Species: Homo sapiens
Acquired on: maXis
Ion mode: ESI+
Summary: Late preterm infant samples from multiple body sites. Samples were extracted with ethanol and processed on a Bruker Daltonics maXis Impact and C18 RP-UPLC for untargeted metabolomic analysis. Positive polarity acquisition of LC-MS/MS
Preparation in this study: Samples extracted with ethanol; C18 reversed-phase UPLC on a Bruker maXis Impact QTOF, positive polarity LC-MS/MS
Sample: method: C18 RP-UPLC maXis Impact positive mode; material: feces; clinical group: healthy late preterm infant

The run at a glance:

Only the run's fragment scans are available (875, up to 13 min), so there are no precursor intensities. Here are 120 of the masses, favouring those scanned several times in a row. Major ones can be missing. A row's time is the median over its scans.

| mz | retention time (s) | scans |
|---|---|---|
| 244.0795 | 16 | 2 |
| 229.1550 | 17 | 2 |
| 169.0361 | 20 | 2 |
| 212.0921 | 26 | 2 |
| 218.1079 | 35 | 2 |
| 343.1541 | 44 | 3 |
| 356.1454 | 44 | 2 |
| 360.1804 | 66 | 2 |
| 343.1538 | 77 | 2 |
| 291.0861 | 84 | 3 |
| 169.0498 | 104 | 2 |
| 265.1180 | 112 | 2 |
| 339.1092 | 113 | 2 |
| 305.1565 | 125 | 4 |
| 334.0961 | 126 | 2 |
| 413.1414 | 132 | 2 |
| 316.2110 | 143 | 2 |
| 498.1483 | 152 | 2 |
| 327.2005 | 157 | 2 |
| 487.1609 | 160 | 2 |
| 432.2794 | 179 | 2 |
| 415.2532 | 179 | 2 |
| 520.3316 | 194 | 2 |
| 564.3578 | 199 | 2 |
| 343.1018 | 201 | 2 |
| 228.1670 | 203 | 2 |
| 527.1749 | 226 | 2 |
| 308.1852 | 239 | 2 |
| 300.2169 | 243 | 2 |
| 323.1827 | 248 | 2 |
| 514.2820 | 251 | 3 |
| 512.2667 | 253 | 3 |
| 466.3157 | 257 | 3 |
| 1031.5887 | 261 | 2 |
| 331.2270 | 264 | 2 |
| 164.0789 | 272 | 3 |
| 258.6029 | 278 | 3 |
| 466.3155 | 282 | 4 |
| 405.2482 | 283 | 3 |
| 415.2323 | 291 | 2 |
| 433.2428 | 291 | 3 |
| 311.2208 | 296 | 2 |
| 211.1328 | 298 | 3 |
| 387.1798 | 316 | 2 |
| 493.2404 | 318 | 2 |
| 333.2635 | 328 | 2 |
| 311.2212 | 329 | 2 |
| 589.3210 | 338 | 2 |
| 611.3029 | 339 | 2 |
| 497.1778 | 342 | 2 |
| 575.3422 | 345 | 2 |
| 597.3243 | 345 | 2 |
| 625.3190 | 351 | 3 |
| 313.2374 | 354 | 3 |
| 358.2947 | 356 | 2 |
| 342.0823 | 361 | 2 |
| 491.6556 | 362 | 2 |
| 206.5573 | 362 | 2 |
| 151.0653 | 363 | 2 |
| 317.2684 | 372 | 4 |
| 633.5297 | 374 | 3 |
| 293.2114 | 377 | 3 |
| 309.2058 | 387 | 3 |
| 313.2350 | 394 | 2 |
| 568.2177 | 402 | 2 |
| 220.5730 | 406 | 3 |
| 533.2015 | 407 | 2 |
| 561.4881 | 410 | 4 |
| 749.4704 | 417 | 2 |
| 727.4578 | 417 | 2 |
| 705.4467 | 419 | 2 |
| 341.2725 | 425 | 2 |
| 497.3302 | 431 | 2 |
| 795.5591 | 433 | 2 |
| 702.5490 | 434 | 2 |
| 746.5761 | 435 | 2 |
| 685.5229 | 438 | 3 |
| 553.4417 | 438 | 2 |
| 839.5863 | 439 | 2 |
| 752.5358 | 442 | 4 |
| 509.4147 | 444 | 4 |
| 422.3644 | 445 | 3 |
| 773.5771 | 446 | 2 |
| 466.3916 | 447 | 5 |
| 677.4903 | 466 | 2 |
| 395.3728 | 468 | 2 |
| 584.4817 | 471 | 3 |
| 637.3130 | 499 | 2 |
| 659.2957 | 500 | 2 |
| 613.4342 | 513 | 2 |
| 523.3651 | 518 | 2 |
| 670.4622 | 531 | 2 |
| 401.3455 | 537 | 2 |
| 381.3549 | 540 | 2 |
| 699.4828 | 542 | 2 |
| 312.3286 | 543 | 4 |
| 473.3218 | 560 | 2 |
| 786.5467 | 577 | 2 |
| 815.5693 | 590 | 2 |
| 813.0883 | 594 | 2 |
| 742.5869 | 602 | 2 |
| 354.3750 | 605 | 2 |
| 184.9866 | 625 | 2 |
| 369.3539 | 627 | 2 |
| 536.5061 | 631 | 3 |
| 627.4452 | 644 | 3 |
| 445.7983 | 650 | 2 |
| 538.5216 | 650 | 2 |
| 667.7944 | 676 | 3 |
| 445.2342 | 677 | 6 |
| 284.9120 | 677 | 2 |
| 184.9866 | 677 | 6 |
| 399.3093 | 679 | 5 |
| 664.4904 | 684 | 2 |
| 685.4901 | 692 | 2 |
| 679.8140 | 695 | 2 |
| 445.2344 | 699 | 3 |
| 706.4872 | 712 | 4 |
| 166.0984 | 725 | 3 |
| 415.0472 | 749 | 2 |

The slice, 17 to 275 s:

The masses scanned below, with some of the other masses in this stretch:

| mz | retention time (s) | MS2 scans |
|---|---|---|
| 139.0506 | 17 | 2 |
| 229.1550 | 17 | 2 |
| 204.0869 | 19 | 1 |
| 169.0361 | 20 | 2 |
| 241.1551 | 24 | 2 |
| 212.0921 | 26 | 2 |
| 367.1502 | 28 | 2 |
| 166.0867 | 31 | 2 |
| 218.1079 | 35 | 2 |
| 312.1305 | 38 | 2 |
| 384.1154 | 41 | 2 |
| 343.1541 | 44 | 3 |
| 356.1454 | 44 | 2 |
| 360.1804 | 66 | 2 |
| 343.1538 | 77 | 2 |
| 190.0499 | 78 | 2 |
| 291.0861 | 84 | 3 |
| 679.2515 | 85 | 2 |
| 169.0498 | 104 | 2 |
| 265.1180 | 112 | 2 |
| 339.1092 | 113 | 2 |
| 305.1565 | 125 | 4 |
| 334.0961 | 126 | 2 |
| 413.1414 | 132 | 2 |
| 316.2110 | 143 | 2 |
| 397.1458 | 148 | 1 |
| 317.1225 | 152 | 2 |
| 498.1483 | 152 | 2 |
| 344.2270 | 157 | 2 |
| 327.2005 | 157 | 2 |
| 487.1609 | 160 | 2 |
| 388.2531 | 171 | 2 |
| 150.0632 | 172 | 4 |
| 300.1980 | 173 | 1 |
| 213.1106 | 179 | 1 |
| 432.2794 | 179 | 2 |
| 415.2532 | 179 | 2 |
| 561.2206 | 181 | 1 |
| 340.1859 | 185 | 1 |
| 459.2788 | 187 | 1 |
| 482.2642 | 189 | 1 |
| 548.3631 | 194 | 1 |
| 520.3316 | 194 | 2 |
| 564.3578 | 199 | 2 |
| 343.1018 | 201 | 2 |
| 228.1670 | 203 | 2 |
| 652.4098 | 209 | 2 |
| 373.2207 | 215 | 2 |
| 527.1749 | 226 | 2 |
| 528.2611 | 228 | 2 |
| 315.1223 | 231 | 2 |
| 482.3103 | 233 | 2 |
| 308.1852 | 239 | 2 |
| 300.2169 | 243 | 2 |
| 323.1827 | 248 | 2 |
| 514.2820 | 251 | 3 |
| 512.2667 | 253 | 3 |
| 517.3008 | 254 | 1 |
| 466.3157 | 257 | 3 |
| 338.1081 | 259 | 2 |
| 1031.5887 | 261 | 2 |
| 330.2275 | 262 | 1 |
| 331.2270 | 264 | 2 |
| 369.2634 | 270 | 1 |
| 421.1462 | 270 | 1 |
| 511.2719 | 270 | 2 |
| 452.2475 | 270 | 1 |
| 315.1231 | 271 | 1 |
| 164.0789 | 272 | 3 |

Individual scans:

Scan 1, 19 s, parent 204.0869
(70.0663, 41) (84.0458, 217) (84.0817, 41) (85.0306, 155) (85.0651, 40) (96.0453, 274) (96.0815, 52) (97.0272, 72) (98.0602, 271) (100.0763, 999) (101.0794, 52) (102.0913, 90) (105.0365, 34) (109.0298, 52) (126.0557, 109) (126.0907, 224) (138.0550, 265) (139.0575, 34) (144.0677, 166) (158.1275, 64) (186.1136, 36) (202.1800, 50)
Ion formula C8H14NO5+; adduct and structure open.
Peak assignments: m/z 84.0817 C5H10N+; m/z 85.0651 C5H9O+; m/z 96.0453 C5H6NO+; m/z 96.0815 C6H10N+; m/z 98.0602 C5H8NO+; m/z 100.0763 C5H10NO+; m/z 102.0913 C5H12NO+; m/z 126.0557 C6H8NO2+ loss of C2H6O3; m/z 126.0907 C7H12NO+ loss of CH2O4; m/z 138.0550 C7H8NO2+

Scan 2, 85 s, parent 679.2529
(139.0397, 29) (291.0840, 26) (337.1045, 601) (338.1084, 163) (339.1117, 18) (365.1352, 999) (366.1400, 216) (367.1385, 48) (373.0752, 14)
Formula only (level 4): ion C21H48N2O20P+; adduct uncertain.

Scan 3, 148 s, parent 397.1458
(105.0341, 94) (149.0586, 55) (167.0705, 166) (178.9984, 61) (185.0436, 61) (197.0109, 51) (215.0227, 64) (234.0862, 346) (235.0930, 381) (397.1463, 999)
Ion C17H26NaO9+, likely [M+Na]+ of C17H26O9; structure open.
Peak assignments: m/z 105.0341 C7H5O+; m/z 167.0705 C9H11O3+; m/z 185.0436 C8H9O5+; m/z 234.0862 C11H15NaO4+•; m/z 235.0930 C11H16NaO4+; m/z 397.1463 precursor
Chance of each structure for C17H26O9 [M+Na]+: Dihydrosyringin, COc1cc(CCCO)cc(OC)c1OC1OC(CO)C(O)C(O)C1O 0.41; not listed 0.59

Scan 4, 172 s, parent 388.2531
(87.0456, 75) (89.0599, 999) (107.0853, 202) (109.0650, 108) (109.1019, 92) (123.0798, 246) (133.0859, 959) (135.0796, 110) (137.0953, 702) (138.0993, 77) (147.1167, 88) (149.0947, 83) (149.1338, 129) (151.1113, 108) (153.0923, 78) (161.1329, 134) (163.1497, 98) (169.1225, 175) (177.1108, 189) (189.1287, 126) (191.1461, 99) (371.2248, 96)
[M+NH4]+ of C16H34O9, probably Octaethylene glycol, OCCOCCOCCOCCOCCOCCOCCOCCO.
Peak assignments: m/z 89.0599 C4H9O2+ (piece *CCOCCO); m/z 107.0853 C8H11+; m/z 109.0650 C7H9O+; m/z 109.1019 C8H13+; m/z 123.0798 C8H11O+; m/z 133.0859 C6H13O3+ (piece *CCOCCOCCO); m/z 135.0796 C9H11O+; m/z 137.0953 C9H13O+; m/z 147.1167 C11H15+; m/z 151.1113 C10H15O+; m/z 161.1329 C12H17+; m/z 169.1225 C10H17O2+
Chance of each structure for C16H34O9 [M+NH4]+: Octaethylene glycol, OCCOCCOCCOCCOCCOCCOCCOCCO 0.81; not listed 0.19

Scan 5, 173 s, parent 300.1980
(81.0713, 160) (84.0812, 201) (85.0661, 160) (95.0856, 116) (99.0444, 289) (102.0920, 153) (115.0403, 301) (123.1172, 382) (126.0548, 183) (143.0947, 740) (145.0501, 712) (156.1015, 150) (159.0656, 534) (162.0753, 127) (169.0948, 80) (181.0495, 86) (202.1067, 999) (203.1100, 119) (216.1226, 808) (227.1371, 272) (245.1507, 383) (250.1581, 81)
Fragments with one fitting formula: 123.1172 C9H15+, 102.0920 C5H12NO+, 99.0444 C5H7O2+, 95.0856 C7H11+, 84.0812 C5H10N+. Possible markers: 84.0812 (lysine or pipecolate immonium). No confident formula. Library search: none.

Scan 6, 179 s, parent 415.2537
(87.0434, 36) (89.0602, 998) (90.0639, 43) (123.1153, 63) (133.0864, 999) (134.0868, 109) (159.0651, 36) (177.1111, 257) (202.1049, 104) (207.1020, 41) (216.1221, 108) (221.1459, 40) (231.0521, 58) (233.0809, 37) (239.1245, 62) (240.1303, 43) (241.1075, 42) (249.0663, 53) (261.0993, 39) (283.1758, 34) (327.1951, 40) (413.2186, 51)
[M+H]+ of C18H38O10, probably Nonaethylene glycol, OCCOCCOCCOCCOCCOCCOCCOCCOCCO. Likely class: Organooxygen compounds.
Peak assignments: m/z 89.0602 C4H9O2+ (piece *CCOCCO); m/z 133.0864 C6H13O3+ (piece *CCOCCOCCO); m/z 207.1020 C12H15O3+
Chance of each structure for C18H38O10 [M+H]+: Nonaethylene glycol, OCCOCCOCCOCCOCCOCCOCCOCCOCCO 0.81; not listed 0.19

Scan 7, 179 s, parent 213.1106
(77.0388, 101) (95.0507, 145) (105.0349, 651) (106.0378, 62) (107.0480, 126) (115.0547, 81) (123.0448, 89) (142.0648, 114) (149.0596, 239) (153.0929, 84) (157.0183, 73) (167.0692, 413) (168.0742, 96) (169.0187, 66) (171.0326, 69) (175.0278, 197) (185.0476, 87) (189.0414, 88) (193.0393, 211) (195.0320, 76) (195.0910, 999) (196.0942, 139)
Ion formula C11H17O4+; adduct and structure open. This scan alone may not settle the call.

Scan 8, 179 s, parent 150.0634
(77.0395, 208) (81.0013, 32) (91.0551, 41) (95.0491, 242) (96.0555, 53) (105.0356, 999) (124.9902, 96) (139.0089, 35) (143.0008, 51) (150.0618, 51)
Fragments with one fitting formula: 96.0555 C4H6N3+. No confident formula. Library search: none.

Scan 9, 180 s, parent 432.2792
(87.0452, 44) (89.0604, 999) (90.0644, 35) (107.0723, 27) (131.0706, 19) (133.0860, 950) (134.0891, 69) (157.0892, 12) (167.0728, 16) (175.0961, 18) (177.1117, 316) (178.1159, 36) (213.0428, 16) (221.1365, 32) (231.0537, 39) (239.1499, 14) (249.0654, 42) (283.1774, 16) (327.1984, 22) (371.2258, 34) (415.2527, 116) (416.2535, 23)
Appears at about the same time as scan 6, and the two masses fit one molecule, C18H38O10, as [M+H]+ there and [M+NH4]+ here. [M+NH4]+ of C18H38O10, probably Nonaethylene glycol, OCCOCCOCCOCCOCCOCCOCCOCCOCCO. Likely class: Organooxygen compounds.
Peak assignments: m/z 89.0604 C4H9O2+ (piece *CCOCCO); m/z 133.0860 C6H13O3+ (piece *CCOCCOCCO); m/z 177.1117 C8H17O4+ (piece *CCOCCOCCOCCO); m/z 415.2527 C18H39O10+ loss of NH3
Chance of each structure for C18H38O10 [M+NH4]+: Nonaethylene glycol, OCCOCCOCCOCCOCCOCCOCCOCCOCCO 0.87; not listed 0.13

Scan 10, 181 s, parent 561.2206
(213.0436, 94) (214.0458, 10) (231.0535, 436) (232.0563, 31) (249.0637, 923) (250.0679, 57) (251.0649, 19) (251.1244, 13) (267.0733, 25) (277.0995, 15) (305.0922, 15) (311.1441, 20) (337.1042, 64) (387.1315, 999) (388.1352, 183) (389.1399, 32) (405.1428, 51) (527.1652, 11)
Formula candidates: C29H34N2NaO8+, score 0.15. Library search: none.

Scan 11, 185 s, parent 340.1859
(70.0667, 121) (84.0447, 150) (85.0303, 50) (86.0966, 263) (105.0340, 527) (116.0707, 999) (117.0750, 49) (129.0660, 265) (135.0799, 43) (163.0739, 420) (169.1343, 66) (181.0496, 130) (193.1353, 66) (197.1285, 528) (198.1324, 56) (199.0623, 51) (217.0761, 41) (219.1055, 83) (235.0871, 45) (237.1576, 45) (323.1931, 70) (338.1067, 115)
Ion C16H26N3O5+, likely [M+H]+ of C16H25N3O5; structure open.
Peak assignments: m/z 84.0447 C4H6NO+; m/z 86.0966 C5H12N+; m/z 105.0340 C7H5O+; m/z 116.0707 C5H10NO2+; m/z 129.0660 C5H9N2O2+; m/z 135.0799 C9H11O+; m/z 163.0739 C8H9N3O+•; m/z 169.1343 C9H17N2O+; m/z 181.0496 C9H9O4+; m/z 197.1285 C10H17N2O2+
Chance of each structure for C16H25N3O5 [M+H]+: CCC(C)C(NC(=O)C1CCC(=O)N1)C(=O)N1CCCC1C(=O)O 0.33; CC(C)CC(NC(=O)C1CCC(=O)N1)C(=O)N1CCCC1C(=O)O 0.09; not listed 0.58

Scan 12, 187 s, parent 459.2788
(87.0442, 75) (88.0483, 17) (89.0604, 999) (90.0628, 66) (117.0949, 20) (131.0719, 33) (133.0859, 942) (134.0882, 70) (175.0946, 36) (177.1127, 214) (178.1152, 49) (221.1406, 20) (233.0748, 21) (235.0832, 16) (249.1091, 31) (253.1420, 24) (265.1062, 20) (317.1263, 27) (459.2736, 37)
[M+H]+ of C20H42O11, probably decaethylene glycol, OCCOCCOCCOCCOCCOCCOCCOCCOCCOCCO. Likely class: Organooxygen compounds.
Peak assignments: m/z 87.0442 C4H7O2+; m/z 89.0604 C4H9O2+ (piece *CCOCCO); m/z 133.0859 C6H13O3+ (piece *CCOCCOCCO); m/z 177.1127 C8H17O4+ (piece *CCOCCOCCOCCO)
Chance of each structure for C20H42O11 [M+H]+: decaethylene glycol, OCCOCCOCCOCCOCCOCCOCCOCCOCCOCCO 0.90; not listed 0.10

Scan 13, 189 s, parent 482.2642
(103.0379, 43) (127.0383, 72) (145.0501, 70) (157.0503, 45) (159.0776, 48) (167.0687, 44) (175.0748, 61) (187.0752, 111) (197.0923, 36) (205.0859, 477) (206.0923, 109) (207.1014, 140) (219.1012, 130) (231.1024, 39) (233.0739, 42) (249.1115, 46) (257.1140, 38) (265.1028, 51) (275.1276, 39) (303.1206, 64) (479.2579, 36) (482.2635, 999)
Formula candidates: C27H36N3O5+, score 0.20. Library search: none.

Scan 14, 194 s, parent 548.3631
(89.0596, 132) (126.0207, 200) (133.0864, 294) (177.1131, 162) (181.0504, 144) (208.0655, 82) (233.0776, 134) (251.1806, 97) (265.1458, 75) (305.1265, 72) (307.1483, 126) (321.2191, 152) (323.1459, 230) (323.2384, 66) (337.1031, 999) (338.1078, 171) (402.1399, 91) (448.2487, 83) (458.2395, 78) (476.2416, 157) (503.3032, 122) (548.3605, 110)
Ion formula C24H54NO12+; adduct and structure open. This scan alone may not settle the call. Some main peaks are unassigned, so the spectrum may be mixed.

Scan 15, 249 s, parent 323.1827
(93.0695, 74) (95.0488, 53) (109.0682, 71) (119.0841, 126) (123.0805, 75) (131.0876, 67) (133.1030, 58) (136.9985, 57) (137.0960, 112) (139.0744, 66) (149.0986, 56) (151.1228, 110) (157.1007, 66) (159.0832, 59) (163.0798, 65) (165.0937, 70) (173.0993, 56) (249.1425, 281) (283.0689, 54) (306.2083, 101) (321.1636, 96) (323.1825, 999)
Fragments with one fitting formula: 157.1007 C12H13+, 151.1228 C9H15N2+, 93.0695 C7H9+. No confident formula. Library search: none.

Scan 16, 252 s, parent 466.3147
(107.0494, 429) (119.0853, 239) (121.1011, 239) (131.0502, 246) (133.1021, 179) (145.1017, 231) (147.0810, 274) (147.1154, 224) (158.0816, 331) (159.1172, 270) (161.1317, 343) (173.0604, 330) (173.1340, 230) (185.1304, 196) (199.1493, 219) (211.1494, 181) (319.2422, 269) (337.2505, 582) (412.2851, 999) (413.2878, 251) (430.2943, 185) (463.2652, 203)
Ion C26H44NO6+, likely [M+H]+ of C26H43NO6; structure open. Likely class: Steroids and steroid derivatives.
Peak assignments: m/z 107.0494 C7H7O+; m/z 119.0853 C9H11+; m/z 121.1011 C9H13+; m/z 131.0502 C9H7O+; m/z 133.1021 C10H13+; m/z 145.1017 C11H13+; m/z 147.0810 C10H11O+; m/z 158.0816 C7H12NO3+; m/z 159.1172 C12H15+; m/z 161.1317 C12H17+; m/z 173.0604 C11H9O2+; m/z 199.1493 C15H19+; m/z 211.1494 C16H19+; m/z 319.2422 C24H31+; m/z 412.2851 C26H38NO3+ loss of 3 H2O; m/z 430.2943 C26H40NO4+ loss of 2 H2O
Chance of each structure for C26H43NO6 [M+H]+: CC(CCC(=O)NCC(=O)O)C1CCC2C3(O)CCC4CC(O)CCC4(C)C3CC(O)C12C 0.07; glycohyocholic acid, CC(CCC(=O)NCC(=O)O)C1CCC2C3C(O)C(O)C4CC(O)CCC4(C)C3CCC12C 0.06; glycocholic acid, CC(CCC(=O)NCC(=O)O)C1CCC2C3C(O)CC4CC(O)CCC4(C)C3CC(O)C12C 0.04; not listed 0.83

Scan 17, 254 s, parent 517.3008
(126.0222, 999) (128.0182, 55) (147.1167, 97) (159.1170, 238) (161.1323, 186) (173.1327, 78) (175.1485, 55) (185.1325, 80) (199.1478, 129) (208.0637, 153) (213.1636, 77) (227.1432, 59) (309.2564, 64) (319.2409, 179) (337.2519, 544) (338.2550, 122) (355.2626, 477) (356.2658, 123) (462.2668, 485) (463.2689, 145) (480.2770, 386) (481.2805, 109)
[M+H]+ of C26H45NO7S; best candidate, uncertain: taurohyocholic acid, CC(CCC(=O)NCCS(=O)(=O)O)C1CCC2C3C(O)C(O)C4CC(O)CCC4(C)C3CCC12C. The selected precursor is its M+1 isotope peak.

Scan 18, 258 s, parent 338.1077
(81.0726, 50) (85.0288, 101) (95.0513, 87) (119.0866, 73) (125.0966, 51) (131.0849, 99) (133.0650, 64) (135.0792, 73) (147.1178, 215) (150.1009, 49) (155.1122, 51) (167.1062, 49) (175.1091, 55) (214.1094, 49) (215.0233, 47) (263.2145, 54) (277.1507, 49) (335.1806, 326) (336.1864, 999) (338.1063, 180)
Tentative composition C18H18NaO5+. The selected precursor is its M+1 isotope peak.

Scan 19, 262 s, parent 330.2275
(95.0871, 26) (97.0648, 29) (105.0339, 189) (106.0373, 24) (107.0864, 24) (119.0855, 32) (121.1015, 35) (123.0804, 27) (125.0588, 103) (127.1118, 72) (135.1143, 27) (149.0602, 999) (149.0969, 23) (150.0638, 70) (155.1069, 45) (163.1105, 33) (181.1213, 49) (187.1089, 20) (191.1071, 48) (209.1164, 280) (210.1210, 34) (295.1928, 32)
Ion C17H32NO5+, likely [M+NH4]+ of C17H28O5; structure open. This scan alone may not settle the call.
Peak assignments: m/z 105.0339 C7H5O+; m/z 127.1118 C8H15O+; m/z 149.0602 C9H9O2+; m/z 155.1069 C9H15O2+

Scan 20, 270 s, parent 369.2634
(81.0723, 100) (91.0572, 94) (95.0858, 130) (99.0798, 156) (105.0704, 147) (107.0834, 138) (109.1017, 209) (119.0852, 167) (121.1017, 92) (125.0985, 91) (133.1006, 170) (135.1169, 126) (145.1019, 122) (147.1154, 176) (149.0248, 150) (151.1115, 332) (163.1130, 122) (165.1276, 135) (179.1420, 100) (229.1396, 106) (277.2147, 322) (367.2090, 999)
Fragments with one fitting formula: 165.1276 C11H17O+, 145.1019 C11H13+, 135.1169 C10H15+, 133.1006 C10H13+, 121.1017 C9H13+, 119.0852 C9H11+, 109.1017 C8H13+, 105.0704 C8H9+, 95.0858 C7H11+. No confident formula. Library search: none.

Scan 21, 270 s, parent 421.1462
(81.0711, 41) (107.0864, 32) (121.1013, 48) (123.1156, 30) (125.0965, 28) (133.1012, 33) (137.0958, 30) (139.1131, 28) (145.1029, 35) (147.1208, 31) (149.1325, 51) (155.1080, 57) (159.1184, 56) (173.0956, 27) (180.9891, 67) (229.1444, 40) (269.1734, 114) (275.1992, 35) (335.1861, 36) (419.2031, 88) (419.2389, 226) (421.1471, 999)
Tentative composition C19H26NaO9+. This scan alone may not settle the call.

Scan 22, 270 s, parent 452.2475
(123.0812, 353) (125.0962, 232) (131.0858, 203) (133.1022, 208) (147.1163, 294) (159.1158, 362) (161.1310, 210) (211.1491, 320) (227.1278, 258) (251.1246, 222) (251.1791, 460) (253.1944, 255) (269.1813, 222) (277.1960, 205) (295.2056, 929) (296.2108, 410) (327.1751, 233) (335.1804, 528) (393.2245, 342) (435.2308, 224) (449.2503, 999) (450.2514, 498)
Tentative composition C24H38NO5S+. This scan alone may not settle the call.
Peak assignments: m/z 123.0812 C8H11O+; m/z 125.0962 C8H13O+; m/z 131.0858 C10H11+; m/z 133.1022 C10H13+; m/z 147.1163 C11H15+; m/z 211.1491 C16H19+; m/z 227.1278 C12H19O4+; m/z 251.1791 C19H23+; m/z 253.1944 C19H25+; m/z 277.1960 C21H25+; m/z 295.2056 C21H27O+

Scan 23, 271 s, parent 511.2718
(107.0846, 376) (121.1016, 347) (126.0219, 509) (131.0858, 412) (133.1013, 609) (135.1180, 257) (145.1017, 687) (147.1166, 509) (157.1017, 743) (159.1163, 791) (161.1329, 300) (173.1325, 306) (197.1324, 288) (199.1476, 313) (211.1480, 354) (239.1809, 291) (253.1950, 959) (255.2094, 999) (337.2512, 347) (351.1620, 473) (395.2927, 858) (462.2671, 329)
Ion C27H43O7S+, likely [M+H]+ of C27H42O7S; structure open. Likely class: Steroids and steroid derivatives.
Peak assignments: m/z 107.0846 C8H11+; m/z 121.1016 C9H13+; m/z 131.0858 C10H11+; m/z 133.1013 C10H13+; m/z 145.1017 C11H13+; m/z 147.1166 C11H15+; m/z 157.1017 C12H13+; m/z 159.1163 C12H15+; m/z 161.1329 C12H17+; m/z 173.1325 C13H17+; m/z 197.1324 C15H17+; m/z 199.1476 C15H19+; m/z 211.1480 C16H19+; m/z 239.1809 C18H23+; m/z 253.1950 C19H25+; m/z 255.2094 C19H27+; m/z 337.2512 C24H33O+; m/z 351.1620 C19H27O4S+

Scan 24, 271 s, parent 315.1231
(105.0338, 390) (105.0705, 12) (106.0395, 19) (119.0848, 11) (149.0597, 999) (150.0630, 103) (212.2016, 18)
[M+H]+ of C18H18O5; best candidate, uncertain: Diethylene glycol dibenzoate, O=C(OCCOCCOC(=O)c1ccccc1)c1ccccc1.
Peak assignments: m/z 105.0338 C7H5O+; m/z 149.0597 C9H9O2+
Chance of each structure for C18H18O5 [M+H]+: Diethylene glycol dibenzoate, O=C(OCCOCCOC(=O)c1ccccc1)c1ccccc1 0.56; not listed 0.44

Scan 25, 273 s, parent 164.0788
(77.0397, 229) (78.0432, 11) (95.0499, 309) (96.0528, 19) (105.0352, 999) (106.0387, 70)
Tentative composition C10H11O2+. The selected precursor is its M+1 isotope peak.

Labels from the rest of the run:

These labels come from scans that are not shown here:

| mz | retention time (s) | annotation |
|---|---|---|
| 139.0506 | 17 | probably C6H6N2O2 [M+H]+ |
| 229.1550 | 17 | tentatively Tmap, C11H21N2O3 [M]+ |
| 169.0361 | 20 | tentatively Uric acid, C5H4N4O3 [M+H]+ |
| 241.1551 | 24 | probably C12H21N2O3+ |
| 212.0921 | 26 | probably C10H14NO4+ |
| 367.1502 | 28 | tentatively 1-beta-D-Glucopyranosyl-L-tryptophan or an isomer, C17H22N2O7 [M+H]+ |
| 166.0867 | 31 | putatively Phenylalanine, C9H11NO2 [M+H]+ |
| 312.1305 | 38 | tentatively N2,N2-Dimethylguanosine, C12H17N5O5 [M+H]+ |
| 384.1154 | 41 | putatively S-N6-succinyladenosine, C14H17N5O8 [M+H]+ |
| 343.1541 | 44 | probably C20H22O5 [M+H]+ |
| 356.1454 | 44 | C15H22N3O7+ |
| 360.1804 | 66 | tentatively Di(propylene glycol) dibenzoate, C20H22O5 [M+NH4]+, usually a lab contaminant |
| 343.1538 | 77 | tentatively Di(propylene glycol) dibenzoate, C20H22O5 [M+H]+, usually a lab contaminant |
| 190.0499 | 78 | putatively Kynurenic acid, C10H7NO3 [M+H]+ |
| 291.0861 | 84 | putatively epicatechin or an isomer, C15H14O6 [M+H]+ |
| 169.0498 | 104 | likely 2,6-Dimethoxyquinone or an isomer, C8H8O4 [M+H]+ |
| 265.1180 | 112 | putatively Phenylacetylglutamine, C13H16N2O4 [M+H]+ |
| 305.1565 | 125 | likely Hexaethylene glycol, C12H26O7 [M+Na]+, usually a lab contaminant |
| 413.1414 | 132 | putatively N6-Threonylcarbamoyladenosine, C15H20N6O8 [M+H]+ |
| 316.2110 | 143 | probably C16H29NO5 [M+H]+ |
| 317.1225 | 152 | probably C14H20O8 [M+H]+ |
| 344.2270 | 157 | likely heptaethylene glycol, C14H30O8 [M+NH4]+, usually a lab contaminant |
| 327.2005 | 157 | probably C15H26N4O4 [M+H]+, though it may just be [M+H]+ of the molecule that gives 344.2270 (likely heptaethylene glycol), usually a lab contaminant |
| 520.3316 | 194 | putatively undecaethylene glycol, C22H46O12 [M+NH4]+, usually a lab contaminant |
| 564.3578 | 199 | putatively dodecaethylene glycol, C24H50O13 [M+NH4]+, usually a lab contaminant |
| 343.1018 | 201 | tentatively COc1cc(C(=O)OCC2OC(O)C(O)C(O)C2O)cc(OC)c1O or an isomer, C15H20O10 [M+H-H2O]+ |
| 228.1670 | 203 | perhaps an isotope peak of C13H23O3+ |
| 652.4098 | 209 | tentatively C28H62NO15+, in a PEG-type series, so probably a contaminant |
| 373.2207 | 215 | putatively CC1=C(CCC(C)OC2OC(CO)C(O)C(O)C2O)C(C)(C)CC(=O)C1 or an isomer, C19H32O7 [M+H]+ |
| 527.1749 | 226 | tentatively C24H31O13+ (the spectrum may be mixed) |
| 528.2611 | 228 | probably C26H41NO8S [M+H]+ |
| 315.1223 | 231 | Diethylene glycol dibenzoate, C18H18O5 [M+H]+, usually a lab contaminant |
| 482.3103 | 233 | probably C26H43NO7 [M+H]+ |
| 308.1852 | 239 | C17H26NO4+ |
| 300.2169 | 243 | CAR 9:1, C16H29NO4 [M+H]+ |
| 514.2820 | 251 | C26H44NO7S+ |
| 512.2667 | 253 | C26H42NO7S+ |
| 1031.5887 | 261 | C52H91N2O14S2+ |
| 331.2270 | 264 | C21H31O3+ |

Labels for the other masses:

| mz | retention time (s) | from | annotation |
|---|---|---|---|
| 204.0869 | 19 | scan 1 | C8H14NO5+ |
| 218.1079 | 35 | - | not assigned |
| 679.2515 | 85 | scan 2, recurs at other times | C21H48N2O20P+ (perhaps background, or a peak's tail) |
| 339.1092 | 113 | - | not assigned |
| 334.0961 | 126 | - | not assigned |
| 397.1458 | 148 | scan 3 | probably C17H26O9 [M+Na]+ |
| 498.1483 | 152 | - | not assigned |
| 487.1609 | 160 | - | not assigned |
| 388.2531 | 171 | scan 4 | likely Octaethylene glycol, C16H34O9 [M+NH4]+, usually a lab contaminant |
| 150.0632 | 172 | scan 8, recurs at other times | not assigned (perhaps background, or a peak's tail) |
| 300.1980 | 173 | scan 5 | not assigned |
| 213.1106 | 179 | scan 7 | probably C11H17O4+ |
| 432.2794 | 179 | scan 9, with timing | probably [M+NH4]+ of the molecule that gives 415.2532 (likely Nonaethylene glycol), usually a lab contaminant |
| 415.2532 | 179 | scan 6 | likely Nonaethylene glycol, C18H38O10 [M+H]+, usually a lab contaminant |
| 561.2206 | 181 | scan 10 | not assigned |
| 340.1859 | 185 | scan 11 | probably C16H25N3O5 [M+H]+ |
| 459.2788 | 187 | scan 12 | likely decaethylene glycol, C20H42O11 [M+H]+, usually a lab contaminant |
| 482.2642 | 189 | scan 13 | not assigned |
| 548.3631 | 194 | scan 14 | probably C24H54NO12+ (the spectrum may be mixed) |
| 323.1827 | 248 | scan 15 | not assigned |
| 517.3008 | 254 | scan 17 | perhaps an isotope peak of C26H46NO7S+ |
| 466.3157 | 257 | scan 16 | probably C26H43NO6 [M+H]+ |
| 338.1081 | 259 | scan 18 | perhaps an isotope peak of C18H18NaO5+ |
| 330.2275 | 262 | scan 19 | probably C17H28O5 [M+NH4]+ |
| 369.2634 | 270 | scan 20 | not assigned |
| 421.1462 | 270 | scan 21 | tentatively C19H26NaO9+ |
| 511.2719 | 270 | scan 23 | probably C27H42O7S [M+H]+ |
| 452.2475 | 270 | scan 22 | tentatively C24H38NO5S+ |
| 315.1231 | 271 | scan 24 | tentatively Diethylene glycol dibenzoate, C18H18O5 [M+H]+, usually a lab contaminant |
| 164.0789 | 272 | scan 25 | perhaps an isotope peak of C10H11O2+ |

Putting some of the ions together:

- At 179 s, 2 masses probably come from one molecule, likely Nonaethylene glycol (C18H38O10), usually a lab contaminant: 415.2532 [M+H]+ and 432.2794 [M+NH4]+.